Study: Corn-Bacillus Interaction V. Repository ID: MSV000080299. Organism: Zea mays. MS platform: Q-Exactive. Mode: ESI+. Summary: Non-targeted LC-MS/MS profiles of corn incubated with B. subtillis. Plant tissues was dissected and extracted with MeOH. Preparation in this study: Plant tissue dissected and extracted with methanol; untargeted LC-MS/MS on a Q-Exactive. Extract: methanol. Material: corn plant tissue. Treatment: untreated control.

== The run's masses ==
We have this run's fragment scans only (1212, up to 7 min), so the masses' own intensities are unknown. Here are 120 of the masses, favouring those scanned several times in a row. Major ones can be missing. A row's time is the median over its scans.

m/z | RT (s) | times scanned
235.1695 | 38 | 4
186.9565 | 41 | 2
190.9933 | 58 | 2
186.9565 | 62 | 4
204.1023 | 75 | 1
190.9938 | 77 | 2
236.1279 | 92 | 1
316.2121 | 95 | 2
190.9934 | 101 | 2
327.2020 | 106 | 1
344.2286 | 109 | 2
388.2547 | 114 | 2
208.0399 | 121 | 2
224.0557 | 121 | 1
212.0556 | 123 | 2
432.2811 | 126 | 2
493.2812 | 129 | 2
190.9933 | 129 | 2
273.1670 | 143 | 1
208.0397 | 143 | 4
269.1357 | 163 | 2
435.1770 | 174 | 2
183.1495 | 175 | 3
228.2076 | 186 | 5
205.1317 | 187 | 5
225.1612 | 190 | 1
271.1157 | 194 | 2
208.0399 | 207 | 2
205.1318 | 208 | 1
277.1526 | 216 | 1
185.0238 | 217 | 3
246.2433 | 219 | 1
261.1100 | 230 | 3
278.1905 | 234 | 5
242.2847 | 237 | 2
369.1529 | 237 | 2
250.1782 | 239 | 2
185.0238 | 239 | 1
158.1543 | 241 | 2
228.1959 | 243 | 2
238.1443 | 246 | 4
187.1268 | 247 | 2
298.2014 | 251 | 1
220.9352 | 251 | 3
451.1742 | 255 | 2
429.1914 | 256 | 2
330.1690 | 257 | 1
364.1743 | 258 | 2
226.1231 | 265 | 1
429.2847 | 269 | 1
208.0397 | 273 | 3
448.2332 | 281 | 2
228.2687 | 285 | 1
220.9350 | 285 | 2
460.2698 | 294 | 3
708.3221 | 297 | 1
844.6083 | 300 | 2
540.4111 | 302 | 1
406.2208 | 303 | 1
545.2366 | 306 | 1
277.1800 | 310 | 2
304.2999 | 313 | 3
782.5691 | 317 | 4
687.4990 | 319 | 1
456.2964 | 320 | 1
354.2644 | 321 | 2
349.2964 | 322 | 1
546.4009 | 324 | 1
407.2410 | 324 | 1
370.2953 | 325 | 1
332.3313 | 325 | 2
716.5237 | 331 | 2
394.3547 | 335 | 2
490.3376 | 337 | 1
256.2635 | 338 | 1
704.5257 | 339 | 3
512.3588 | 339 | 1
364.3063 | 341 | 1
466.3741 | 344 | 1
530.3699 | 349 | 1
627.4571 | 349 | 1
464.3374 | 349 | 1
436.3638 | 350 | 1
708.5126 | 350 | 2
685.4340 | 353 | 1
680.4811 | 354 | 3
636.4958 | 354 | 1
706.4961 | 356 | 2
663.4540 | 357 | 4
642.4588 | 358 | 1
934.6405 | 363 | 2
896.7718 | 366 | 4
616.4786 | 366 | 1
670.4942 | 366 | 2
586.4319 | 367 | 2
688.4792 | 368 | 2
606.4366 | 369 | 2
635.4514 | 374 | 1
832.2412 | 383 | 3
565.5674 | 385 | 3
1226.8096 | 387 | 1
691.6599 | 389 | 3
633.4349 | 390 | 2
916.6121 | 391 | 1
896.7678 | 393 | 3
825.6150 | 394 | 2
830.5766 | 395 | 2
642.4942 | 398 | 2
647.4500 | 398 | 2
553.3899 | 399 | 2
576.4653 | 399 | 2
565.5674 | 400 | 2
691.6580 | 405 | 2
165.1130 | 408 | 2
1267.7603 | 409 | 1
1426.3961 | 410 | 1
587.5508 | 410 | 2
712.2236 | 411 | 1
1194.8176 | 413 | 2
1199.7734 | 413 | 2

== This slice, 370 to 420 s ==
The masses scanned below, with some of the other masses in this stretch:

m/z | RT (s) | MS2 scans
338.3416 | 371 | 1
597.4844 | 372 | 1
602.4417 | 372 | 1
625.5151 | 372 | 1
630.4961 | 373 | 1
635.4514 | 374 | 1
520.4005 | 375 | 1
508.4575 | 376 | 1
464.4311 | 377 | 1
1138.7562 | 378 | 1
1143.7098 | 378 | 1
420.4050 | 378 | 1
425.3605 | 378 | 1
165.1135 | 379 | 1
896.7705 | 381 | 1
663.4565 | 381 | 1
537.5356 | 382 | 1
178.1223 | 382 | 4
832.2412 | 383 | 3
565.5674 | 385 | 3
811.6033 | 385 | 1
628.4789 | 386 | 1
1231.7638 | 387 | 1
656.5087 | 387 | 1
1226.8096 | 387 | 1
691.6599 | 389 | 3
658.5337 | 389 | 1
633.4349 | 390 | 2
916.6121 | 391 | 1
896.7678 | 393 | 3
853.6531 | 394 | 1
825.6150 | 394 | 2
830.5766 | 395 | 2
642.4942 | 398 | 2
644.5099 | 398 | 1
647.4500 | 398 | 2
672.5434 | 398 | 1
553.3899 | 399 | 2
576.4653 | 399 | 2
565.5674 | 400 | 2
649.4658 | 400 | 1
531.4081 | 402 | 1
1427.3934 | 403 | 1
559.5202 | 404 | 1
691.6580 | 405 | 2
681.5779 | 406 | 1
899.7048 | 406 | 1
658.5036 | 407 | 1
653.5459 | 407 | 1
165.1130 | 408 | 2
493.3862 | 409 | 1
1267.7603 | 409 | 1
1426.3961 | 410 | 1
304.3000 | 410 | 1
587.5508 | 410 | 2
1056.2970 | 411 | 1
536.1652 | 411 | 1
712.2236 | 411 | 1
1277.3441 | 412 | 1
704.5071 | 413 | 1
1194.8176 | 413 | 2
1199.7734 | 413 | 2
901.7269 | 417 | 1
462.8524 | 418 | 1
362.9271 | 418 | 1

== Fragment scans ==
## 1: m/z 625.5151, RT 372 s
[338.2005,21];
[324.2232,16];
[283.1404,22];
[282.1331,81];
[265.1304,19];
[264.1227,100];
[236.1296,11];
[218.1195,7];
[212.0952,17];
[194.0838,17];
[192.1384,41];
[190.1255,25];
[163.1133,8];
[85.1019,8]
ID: No confident formula. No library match.

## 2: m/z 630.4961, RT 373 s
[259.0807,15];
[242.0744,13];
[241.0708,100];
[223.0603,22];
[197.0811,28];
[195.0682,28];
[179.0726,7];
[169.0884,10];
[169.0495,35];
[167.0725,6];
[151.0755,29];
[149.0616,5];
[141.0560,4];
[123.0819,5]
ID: Tentative composition C35H68NO8+. Estimated probability 0.82.
Assigned peaks: m/z 151.0755 C9H11O2+ | m/z 169.0495 C8H9O4+ | m/z 195.0682 C13H9NO+• | m/z 197.0811 C10H13O4+ | m/z 223.0603 C11H11O5+ | m/z 241.0708 C11H13O6+ | m/z 259.0807 C11H15O7+

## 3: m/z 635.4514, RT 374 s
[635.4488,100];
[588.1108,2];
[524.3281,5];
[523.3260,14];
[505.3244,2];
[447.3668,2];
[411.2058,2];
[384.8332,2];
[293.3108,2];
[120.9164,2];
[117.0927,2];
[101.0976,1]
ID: Tentative composition C35H64NaO8+. A better scan would help confirm this.

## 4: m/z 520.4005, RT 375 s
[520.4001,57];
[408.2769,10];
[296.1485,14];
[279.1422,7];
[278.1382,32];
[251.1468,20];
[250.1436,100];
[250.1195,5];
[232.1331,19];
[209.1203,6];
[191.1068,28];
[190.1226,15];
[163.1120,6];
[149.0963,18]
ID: Ranked ion formulas (unconfirmed): C31H54NO5+ 0.76. Under C31H54NO5+: assigned ions: 296.1485 C15H22NO5+, 278.1382 C15H20NO4+, 250.1436 C14H20NO3+, 232.1331 C14H18NO2+, 191.1068 C12H15O2+, 190.1226 C12H16NO+, 163.1120 C11H15O+, 149.0963 C10H13O+. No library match.

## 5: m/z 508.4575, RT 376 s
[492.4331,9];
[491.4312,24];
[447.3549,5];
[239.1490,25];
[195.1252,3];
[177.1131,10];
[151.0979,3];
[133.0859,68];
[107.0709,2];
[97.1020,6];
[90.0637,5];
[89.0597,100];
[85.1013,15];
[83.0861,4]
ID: [M+NH4]+ of C28H58O6; a weak lead is 2-[2-[2-[2-(2-octadecoxyethoxy)ethoxy]ethoxy]ethoxy]ethanol, CCCCCCCCCCCCCCCCCCOCCOCCOCCOCCOCCO or something close to it. Estimated probability 0.59. Likely class: Organooxygen compounds.
Assigned peaks: m/z 85.1013 C6H13+ | m/z 97.1020 C7H13+ | m/z 239.1490 C10H23O6+ | m/z 491.4312 C28H59O6+ loss of NH3

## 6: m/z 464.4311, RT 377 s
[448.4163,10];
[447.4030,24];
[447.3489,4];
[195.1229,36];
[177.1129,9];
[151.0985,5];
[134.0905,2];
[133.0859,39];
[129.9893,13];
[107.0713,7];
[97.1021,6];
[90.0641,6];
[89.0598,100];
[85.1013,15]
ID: [M+NH4]+ of C26H54O5; a weak lead is 2-[2-[2-(2-octadecoxyethoxy)ethoxy]ethoxy]ethanol, CCCCCCCCCCCCCCCCCCOCCOCCOCCOCCO or something close to it. Estimated probability 0.69. Likely class: Organooxygen compounds.
Assigned peaks: m/z 85.1013 C6H13+ | m/z 97.1021 C7H13+ | m/z 107.0713 C4H11O3+ | m/z 195.1229 C8H19O5+ | m/z 447.4030 C26H55O5+ loss of NH3

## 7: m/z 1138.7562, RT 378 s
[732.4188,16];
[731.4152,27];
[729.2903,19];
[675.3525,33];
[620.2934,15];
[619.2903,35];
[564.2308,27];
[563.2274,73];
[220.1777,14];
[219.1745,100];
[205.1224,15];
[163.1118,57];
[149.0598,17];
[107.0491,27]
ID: Tentative composition C69H104NO12+. Estimated probability 0.55.
Ranked candidates for C69H100O12 [M+NH4]+: CC(C)(C)c1cc(CCC(=O)OC(OC(=O)CCc2cc(C(C)(C)C)c(O)c(C(C)(C)C)c2)(OC(=O)CCc2cc(C(C)(C)C)c(O)c(C(C)(C)C)c2)OC(=O)CCc2cc(C(C)(C)C)c(O)c(C(C)(C)C)c2)cc(C(C)(C)C)c1O, p=11% | CC(C)(C)c1cc(CCC(=O)OCC(COC(=O)CCc2cc(C(C)(C)C)c(O)c(C(C)(C)C)c2)(COC(=O)CCc2cc(C(C)(C)C)c(O)c(C(C)(C)C)c2)COC(=O)CCc2cc(C(C)(C)C)c(O)c(C(C)(C)C)c2)ccc1O, p=9% | not listed, p=80%
Assigned peaks: m/z 107.0491 C7H7O+ | m/z 149.0598 C9H9O2+ | m/z 163.1118 C11H15O+ | m/z 205.1224 C13H17O2+ | m/z 219.1745 C15H23O+ | m/z 675.3525 C40H51O9+ | m/z 729.2903 C41H45O12+ | m/z 731.4152 C44H59O9+

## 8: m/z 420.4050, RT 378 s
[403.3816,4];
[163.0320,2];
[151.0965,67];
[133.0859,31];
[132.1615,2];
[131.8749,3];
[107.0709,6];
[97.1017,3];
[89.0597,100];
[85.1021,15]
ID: [M+NH4]+ of C24H50O4; a weak lead is 2-[2-(2-octadecoxyethoxy)ethoxy]ethanol, CCCCCCCCCCCCCCCCCCOCCOCCOCCO or something close to it. Estimated probability 0.66. Likely class: Organooxygen compounds.
Assigned peaks: m/z 85.1021 C6H13+ | m/z 107.0709 C4H11O3+ | m/z 151.0965 C6H15O4+

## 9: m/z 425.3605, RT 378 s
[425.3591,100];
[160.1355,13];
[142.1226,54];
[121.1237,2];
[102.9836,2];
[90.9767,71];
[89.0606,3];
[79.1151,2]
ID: Elutes with scan 8, and the two masses fit one molecule, C24H50O4, as [M+NH4]+ there and [M+Na]+ here. That would make the ion C24H50NaO4+.

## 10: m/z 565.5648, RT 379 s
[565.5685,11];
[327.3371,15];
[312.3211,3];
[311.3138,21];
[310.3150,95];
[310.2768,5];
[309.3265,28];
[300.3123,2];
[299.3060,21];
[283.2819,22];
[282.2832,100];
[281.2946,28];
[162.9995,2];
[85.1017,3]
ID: Tentative composition C36H73N2O2+. A better scan would help confirm this. Some main peaks are unassigned, so the spectrum may be mixed.

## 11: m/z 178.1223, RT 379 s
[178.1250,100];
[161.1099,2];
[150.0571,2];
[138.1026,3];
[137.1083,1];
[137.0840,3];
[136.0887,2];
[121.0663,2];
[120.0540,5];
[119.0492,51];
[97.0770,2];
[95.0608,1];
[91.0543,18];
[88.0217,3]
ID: Precursor loses C3H9N to 119.0492. Ranked ion formulas (unconfirmed): C11H16NO+ 0.30. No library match.

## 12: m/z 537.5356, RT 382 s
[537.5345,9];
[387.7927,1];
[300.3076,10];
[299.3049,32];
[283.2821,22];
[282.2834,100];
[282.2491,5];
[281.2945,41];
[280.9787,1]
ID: Tentative composition C34H69N2O2+. This spectrum alone may not be enough to confirm it. Some main peaks are unassigned, so the spectrum may be mixed.

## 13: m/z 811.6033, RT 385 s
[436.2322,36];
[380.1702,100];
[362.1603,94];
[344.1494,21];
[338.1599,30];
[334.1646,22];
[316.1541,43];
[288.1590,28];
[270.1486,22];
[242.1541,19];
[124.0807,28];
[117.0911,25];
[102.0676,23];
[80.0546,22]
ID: No confident formula. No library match.

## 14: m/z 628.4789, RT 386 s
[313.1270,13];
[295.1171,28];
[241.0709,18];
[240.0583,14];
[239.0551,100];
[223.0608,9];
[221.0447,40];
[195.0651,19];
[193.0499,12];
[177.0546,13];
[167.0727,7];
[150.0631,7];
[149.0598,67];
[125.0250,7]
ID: Tentative composition C35H66NO8+. Estimated probability 0.64.
Assigned peaks: m/z 149.0598 C9H9O2+ | m/z 177.0546 C10H9O3+ | m/z 193.0499 C10H9O4+ | m/z 195.0651 C10H11O4+ | m/z 221.0447 C11H9O5+ | m/z 223.0608 C11H11O5+ | m/z 239.0551 C11H11O6+ | m/z 241.0709 C11H13O6+ | m/z 295.1171 C15H19O6+

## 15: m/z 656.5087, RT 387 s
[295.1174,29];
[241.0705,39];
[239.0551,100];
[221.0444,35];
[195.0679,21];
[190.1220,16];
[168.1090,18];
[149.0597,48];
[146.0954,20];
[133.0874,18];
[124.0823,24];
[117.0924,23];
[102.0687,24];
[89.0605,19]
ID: Tentative composition C37H70NO8+. A better scan would help confirm this. Estimated probability 0.66.
Assigned peaks: m/z 149.0597 C9H9O2+ | m/z 190.1220 C12H16NO+ | m/z 195.0679 C13H9NO+• | m/z 221.0444 C11H9O5+ | m/z 239.0551 C11H11O6+ | m/z 241.0705 C11H13O6+ | m/z 295.1174 C15H19O6+

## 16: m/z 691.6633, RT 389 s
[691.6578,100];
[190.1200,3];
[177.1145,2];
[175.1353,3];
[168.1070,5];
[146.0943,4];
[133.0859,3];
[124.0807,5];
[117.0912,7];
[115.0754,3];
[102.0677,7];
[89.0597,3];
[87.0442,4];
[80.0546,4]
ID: No confident formula. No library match.

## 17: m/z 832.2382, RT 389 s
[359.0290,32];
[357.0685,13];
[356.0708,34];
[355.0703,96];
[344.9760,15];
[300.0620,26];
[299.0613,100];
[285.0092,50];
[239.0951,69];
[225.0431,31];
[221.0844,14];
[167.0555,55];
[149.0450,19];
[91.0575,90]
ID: Likely siloxane background ion. Estimated probability 0.95.

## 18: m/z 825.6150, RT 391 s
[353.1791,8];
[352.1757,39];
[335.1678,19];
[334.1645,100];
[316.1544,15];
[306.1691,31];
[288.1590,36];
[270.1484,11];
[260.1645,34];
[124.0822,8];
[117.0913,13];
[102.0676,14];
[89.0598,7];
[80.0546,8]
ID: No confident formula. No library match.

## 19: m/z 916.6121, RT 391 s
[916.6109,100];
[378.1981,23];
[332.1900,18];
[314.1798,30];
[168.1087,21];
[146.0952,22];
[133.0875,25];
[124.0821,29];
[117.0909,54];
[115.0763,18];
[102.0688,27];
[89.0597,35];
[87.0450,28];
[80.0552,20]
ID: No confident formula. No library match.

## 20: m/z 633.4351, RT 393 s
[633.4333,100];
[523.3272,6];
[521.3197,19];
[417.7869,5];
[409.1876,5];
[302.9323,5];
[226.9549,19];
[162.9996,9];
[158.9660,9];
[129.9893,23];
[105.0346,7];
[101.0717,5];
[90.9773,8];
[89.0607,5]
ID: Tentative composition C35H62NaO8+. A better scan would help confirm this.

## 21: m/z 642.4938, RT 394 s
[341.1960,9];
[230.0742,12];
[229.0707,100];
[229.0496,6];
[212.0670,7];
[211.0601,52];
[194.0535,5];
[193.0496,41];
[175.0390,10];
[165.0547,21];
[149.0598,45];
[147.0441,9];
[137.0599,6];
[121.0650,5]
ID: Tentative composition C36H68NO8+. Estimated probability 0.67.
Ranked candidates for C36H64O8 [M+NH4]+: CC(C)CCCCCCCCCCOC(=O)C1CC(C(=O)O)C(C(=O)O)CC1C(=O)OCCCCCCCCCCC(C)C, p=11% | not listed, p=89%
Assigned peaks: m/z 121.0650 C8H9O+ | m/z 137.0599 C8H9O2+ | m/z 147.0441 C9H7O2+ | m/z 149.0598 C9H9O2+ | m/z 165.0547 C9H9O3+ | m/z 175.0390 C10H7O3+ | m/z 193.0496 C10H9O4+ | m/z 211.0601 C10H11O5+ | m/z 229.0496 C13H9O4+ | m/z 229.0707 C10H13O6+ | m/z 341.1960 C18H29O6+

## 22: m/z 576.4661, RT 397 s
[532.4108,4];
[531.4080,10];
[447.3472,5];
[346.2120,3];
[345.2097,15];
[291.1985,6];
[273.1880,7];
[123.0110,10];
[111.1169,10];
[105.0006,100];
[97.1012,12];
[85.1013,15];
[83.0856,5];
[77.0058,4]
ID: C32H66NO5S+; most likely C32H62O5S as [M+NH4]+. No structure assigned. Estimated probability 0.81. Likely class: Carboxylic acids and derivatives.
Ranked candidates for C32H62O5S [M+NH4]+: CCCCCCCCCCCCCCOC(=O)CCS(=O)CCC(=O)OCCCCCCCCCCCC (in silico), p=19% | not listed, p=81%
Assigned peaks: m/z 77.0058 C2H5OS+ | m/z 83.0856 C6H11+ | m/z 85.1013 C6H13+ | m/z 97.1012 C7H13+ | m/z 105.0006 C3H5O2S+ | m/z 111.1169 C8H15+ | m/z 123.0110 C3H7O3S+ | m/z 273.1880 C15H29O2S+ | m/z 291.1985 C15H31O3S+ | m/z 531.4080 C30H59O5S+ loss of C2H7N

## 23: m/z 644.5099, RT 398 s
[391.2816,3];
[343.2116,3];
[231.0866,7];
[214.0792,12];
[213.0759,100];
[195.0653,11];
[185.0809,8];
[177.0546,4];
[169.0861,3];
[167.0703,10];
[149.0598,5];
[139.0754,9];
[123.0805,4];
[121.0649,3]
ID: C36H70NO8+; most likely C36H66O8 as [M+NH4]+. No structure assigned. Estimated probability 0.78.
Assigned peaks: m/z 139.0754 C8H11O2+ | m/z 149.0598 C9H9O2+ | m/z 167.0703 C9H11O3+ | m/z 185.0809 C9H13O4+ | m/z 195.0653 C10H11O4+ | m/z 213.0759 C10H13O5+ | m/z 231.0866 C10H15O6+

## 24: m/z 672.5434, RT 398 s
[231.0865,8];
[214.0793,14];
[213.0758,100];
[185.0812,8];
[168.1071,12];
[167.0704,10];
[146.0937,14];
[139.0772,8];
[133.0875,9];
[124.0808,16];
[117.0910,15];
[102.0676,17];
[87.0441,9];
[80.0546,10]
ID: Tentative composition C38H74NO8+. This spectrum alone may not be enough to confirm it. Estimated probability 0.71.
Ranked candidates for C38H70O8 [M+NH4]+: CCCCCCCCCCCCCCCCCCc1ccc(OCCOCCOCCOCCOCCOCCOCCO)cc1, p=14% | not listed, p=86%
Assigned peaks: m/z 87.0441 C4H7O2+ | m/z 117.0910 C6H13O2+ | m/z 167.0704 C9H11O3+ | m/z 185.0812 C9H13O4+ | m/z 213.0758 C10H13O5+ | m/z 231.0865 C10H15O6+

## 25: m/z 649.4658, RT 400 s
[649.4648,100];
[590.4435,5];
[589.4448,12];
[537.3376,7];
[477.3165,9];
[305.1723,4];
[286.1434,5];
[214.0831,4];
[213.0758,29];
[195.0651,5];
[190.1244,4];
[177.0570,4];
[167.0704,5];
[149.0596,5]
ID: Elutes with scan 23, and together they fit one molecule, C36H66O8, as [M+NH4]+ there and [M+Na]+ here. So this ion is probably C36H66NaO8+.
Assigned peaks: m/z 149.0596 C9H9O2+ | m/z 167.0704 C9H11O3+ | m/z 195.0651 C10H11O4+ | m/z 213.0758 C10H13O5+ | m/z 214.0831 C10H14O5+• | m/z 305.1723 C16H26NaO4+ | m/z 589.4448 C34H62NaO6+ loss of C2H4O2 | m/z 649.4648 precursor

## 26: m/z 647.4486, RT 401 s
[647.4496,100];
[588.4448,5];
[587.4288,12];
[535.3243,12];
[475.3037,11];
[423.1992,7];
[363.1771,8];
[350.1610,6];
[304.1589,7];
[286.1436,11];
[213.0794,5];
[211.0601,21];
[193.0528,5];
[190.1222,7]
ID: Composition C36H64NaO8+; not identified further. A better scan would help confirm this.

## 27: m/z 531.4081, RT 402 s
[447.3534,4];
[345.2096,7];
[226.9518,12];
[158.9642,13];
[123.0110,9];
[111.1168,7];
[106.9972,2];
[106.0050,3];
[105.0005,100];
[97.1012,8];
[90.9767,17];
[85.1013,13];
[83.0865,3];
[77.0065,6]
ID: C30H59O5S+; most likely C30H58O5S as [M+H]+. No structure assigned. Estimated probability 0.99. Likely class: Carboxylic acids and derivatives.
Ranked candidates for C30H58O5S [M+H]+: Didodecyl 3,3'-sulphinylbispropionate, CCCCCCCCCCCCOC(=O)CC[S+]([O-])CCC(=O)OCCCCCCCCCCCC, p=20% | CCCCCCCCCCCCOC(=O)CCSCC(O)C(=O)OCCCCCCCCCCCC, p=7% | CCCCCCCCCCCCOC(=O)CCSCCC(=O)OCCCCCCCCCCCCO (in silico), p=6% | CCCCCCCCCCCCOC(=O)CCSCCC(=O)OCCCCCCC(O)CCCCC, p=5% | not listed, p=62%
Assigned peaks: m/z 77.0065 C2H5OS+ | m/z 85.1013 C6H13+ | m/z 97.1012 C7H13+ | m/z 105.0005 C3H5O2S+ | m/z 111.1168 C8H15+ | m/z 123.0110 C3H7O3S+ | m/z 345.2096 C18H33O4S+ loss of C12H26O

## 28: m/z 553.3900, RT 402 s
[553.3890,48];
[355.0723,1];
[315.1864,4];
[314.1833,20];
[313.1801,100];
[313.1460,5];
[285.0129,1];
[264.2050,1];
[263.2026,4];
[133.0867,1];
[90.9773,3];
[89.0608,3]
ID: Comes out with scan 27, and the two masses fit one molecule, C30H58O5S, as [M+H]+ there and [M+Na]+ here. That would make the ion C30H58NaO5S+.
Ranked candidates for C30H58O5S [M+Na]+: Didodecyl 3,3'-sulphinylbispropionate, CCCCCCCCCCCCOC(=O)CC[S+]([O-])CCC(=O)OCCCCCCCCCCCC, p=37% | not listed, p=63%
Assigned peaks: m/z 313.1460 C14H26NaO4S+ | m/z 313.1801 C15H30NaO3S+ | m/z 553.3890 precursor

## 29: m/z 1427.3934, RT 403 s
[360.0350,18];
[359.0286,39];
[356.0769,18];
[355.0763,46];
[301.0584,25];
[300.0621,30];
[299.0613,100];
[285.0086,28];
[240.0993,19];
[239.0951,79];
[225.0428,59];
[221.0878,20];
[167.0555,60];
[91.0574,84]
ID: Likely siloxane background ion. Estimated probability 0.95.

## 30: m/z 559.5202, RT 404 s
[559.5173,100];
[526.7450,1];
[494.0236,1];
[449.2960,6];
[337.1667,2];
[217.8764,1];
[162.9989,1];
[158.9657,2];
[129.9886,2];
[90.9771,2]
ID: Tentative composition C36H67N2O2+. A better scan would help confirm this.

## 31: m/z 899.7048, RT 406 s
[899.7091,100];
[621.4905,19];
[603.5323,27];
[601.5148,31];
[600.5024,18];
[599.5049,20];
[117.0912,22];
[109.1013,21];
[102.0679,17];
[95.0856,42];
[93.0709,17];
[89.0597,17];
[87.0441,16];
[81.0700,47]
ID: No confident formula. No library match.

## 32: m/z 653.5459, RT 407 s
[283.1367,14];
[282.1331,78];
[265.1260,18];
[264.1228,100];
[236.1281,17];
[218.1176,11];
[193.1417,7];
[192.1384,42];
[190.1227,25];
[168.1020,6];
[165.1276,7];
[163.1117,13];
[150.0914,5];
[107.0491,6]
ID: No confident formula. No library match.

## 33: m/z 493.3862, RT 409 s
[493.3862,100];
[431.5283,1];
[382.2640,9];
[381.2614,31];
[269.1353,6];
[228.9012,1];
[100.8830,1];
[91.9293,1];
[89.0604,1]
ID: C28H54NaO5+; most likely C28H54O5 as [M+Na]+. No structure assigned. Estimated probability 0.83.
Ranked candidates for C28H54O5 [M+Na]+: 2-ethylhexyl 6-[6-(2-ethylhexoxy)-6-oxohexoxy]hexanoate, CCCCC(CC)COC(=O)CCCCCOCCCCCC(=O)OCC(CC)CCCC, p=21% | CCCCC(CC)COC(=O)CC(OCC(CC)CCCC)C(=O)OCC(CC)CCCC (in silico), p=3% | not listed, p=76%
Assigned peaks: m/z 269.1353 C12H22NaO5+ | m/z 381.2614 C20H38NaO5+ loss of C8H16 | m/z 493.3862 precursor

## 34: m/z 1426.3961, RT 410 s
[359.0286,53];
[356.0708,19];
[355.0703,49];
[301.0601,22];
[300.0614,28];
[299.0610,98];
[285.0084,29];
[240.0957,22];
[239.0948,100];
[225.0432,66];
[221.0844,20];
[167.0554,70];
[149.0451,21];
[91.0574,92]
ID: Likely siloxane background ion. Estimated probability 0.95.

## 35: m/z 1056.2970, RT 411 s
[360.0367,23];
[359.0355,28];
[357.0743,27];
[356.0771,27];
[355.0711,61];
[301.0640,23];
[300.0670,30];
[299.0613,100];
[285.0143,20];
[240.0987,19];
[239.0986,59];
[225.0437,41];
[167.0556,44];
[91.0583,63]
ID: Likely siloxane background ion. Estimated probability 0.95.

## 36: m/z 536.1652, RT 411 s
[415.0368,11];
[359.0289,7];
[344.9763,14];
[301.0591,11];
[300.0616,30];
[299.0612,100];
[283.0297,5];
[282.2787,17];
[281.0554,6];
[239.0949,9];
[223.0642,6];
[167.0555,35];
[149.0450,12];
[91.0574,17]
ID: Likely siloxane background ion. Estimated probability 0.95.

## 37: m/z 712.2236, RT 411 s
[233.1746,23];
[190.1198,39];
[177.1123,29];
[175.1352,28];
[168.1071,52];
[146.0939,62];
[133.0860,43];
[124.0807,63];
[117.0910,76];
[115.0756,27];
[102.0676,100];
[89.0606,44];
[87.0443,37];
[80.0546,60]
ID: No confident formula. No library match.

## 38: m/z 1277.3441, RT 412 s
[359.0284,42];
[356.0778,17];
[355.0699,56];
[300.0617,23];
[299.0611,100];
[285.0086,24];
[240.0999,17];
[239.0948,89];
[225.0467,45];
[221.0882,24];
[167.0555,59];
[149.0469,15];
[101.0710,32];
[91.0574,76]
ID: Likely siloxane background ion. Estimated probability 0.95.

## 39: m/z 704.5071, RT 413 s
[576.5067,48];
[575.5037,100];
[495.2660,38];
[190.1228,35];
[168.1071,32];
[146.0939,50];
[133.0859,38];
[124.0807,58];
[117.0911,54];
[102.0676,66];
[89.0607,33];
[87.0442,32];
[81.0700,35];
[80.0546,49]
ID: No confident formula. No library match.

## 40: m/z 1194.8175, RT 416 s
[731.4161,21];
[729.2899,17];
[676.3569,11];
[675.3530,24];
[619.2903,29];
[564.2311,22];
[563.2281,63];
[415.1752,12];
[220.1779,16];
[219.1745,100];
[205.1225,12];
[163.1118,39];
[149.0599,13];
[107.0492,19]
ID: [M+NH4]+ of C73H108O12, probably Antioxidant 1010, CC(C)(C)c1cc(CCC(=O)OCC(COC(=O)CCc2cc(C(C)(C)C)c(O)c(C(C)(C)C)c2)(COC(=O)CCc2cc(C(C)(C)C)c(O)c(C(C)(C)C)c2)COC(=O)CCc2cc(C(C)(C)C)c(O)c(C(C)(C)C)c2)cc(C(C)(C)C)c1O. Estimated probability 0.83.
Ranked candidates for C73H108O12 [M+NH4]+: Antioxidant 1010, CC(C)(C)c1cc(CCC(=O)OCC(COC(=O)CCc2cc(C(C)(C)C)c(O)c(C(C)(C)C)c2)(COC(=O)CCc2cc(C(C)(C)C)c(O)c(C(C)(C)C)c2)COC(=O)CCc2cc(C(C)(C)C)c(O)c(C(C)(C)C)c2)cc(C(C)(C)C)c1O, p=83% | not listed, p=17%
Assigned peaks: m/z 107.0492 C7H7O+ hydroxybenzyl | m/z 149.0599 C9H9O2+ | m/z 163.1118 C11H15O+ | m/z 205.1225 C13H17O2+ | m/z 219.1745 C15H23O+ | m/z 415.1752 C23H27O7+ | m/z 675.3530 C40H51O9+ | m/z 729.2899 C41H45O12+ | m/z 731.4161 C44H59O9+

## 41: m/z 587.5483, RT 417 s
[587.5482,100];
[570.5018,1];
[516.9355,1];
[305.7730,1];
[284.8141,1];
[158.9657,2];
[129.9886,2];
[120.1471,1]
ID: Likely inorganic or metal-containing ion. Estimated probability 0.65.

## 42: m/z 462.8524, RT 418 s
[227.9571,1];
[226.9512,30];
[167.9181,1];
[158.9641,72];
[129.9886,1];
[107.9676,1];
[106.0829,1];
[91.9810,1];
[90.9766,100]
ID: Probably not a sample metabolite as such: salt cluster ion, C4H8O10Cl2Na6K+. Estimated probability 0.87.

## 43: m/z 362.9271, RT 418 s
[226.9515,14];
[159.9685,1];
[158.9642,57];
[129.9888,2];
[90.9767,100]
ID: Likely salt cluster ion. Estimated probability 0.94.

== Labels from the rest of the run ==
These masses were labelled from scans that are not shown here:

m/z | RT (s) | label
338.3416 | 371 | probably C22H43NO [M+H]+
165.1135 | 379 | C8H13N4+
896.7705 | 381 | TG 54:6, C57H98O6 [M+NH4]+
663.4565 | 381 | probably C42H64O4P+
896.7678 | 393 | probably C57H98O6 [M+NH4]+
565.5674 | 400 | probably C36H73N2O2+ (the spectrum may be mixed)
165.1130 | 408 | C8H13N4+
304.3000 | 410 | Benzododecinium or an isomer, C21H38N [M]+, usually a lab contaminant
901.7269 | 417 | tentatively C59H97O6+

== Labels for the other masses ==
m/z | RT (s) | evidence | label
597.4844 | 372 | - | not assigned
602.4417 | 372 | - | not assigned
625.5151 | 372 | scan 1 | not assigned
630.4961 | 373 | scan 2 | tentatively C35H68NO8+
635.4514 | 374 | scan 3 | tentatively C35H64NaO8+
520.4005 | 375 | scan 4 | not assigned
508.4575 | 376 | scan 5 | tentatively 2-[2-[2-[2-(2-octadecoxyethoxy)ethoxy]ethoxy]ethoxy]ethanol or an isomer, C28H58O6 [M+NH4]+, usually a lab contaminant
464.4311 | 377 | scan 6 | tentatively 2-[2-[2-(2-octadecoxyethoxy)ethoxy]ethoxy]ethanol or an isomer, C26H54O5 [M+NH4]+, usually a lab contaminant
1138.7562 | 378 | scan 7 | tentatively C69H104NO12+
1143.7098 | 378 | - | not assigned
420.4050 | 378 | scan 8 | tentatively 2-[2-(2-octadecoxyethoxy)ethoxy]ethanol or an isomer, C24H50O4 [M+NH4]+, usually a lab contaminant
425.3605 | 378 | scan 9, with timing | probably [M+Na]+ of the molecule that gives 420.4050 (tentatively 2-[2-(2-octadecoxyethoxy)ethoxy]ethanol or an isomer), usually a lab contaminant
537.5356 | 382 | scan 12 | tentatively C34H69N2O2+ (the spectrum may be mixed)
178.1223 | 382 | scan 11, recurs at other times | not assigned (perhaps background, or a peak's tail)
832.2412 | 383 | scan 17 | probably a siloxane background ion
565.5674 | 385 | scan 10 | tentatively C36H73N2O2+ (the spectrum may be mixed)
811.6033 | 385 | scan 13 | not assigned
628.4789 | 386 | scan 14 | tentatively C35H66NO8+
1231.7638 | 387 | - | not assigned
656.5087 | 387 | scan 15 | tentatively C37H70NO8+
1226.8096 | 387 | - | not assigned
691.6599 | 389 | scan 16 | not assigned
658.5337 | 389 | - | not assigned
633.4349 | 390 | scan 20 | tentatively C35H62NaO8+
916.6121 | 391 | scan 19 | not assigned
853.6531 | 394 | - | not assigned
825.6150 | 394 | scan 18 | not assigned
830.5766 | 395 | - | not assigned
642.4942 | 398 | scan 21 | tentatively C36H68NO8+
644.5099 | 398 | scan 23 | probably C36H66O8 [M+NH4]+
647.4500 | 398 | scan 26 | probably C36H64NaO8+
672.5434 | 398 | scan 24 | tentatively C38H74NO8+
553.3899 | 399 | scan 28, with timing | probably [M+Na]+ of the molecule that gives 531.4081 (C30H58O5S)
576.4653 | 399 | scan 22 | probably C32H62O5S [M+NH4]+
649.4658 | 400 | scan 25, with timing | probably [M+Na]+ of the molecule that gives 644.5099 (C36H66O8)
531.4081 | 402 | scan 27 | probably C30H58O5S [M+H]+
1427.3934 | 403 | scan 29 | probably a siloxane background ion
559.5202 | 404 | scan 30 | tentatively C36H67N2O2+
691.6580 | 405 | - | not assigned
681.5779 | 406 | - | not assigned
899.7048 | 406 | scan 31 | not assigned
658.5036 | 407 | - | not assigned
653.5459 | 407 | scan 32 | not assigned
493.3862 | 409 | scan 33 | probably C28H54O5 [M+Na]+
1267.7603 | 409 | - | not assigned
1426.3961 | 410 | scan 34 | probably a siloxane background ion
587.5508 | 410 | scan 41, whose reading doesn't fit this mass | not assigned
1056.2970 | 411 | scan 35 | probably a siloxane background ion
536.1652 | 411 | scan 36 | probably a siloxane background ion
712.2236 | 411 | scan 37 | not assigned
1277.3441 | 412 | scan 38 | probably a siloxane background ion
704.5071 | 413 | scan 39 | not assigned
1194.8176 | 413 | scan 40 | likely Antioxidant 1010, C73H108O12 [M+NH4]+, usually a lab contaminant
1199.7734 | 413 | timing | probably [M+Na]+ of the molecule that gives 1194.8176 (likely Antioxidant 1010), usually a lab contaminant
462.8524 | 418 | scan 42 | probably a salt cluster ion
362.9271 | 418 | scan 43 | probably a salt cluster ion

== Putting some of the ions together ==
- At 378 s, 2 masses probably come from one molecule, tentatively 2-[2-(2-octadecoxyethoxy)ethoxy]ethanol or an isomer (C24H50O4), usually a lab contaminant: 420.4050 [M+NH4]+ and 425.3605 [M+Na]+.
- At 398 s, 2 masses probably come from one molecule, C36H66O8: 644.5099 [M+NH4]+ and 649.4658 [M+Na]+.
- At 402 s, 2 masses probably come from one molecule, C30H58O5S: 531.4081 [M+H]+ and 553.3899 [M+Na]+.
- At 413 s, 2 masses probably come from one molecule, likely Antioxidant 1010 (C73H108O12), usually a lab contaminant: 1194.8176 [M+NH4]+ and 1199.7734 [M+Na]+.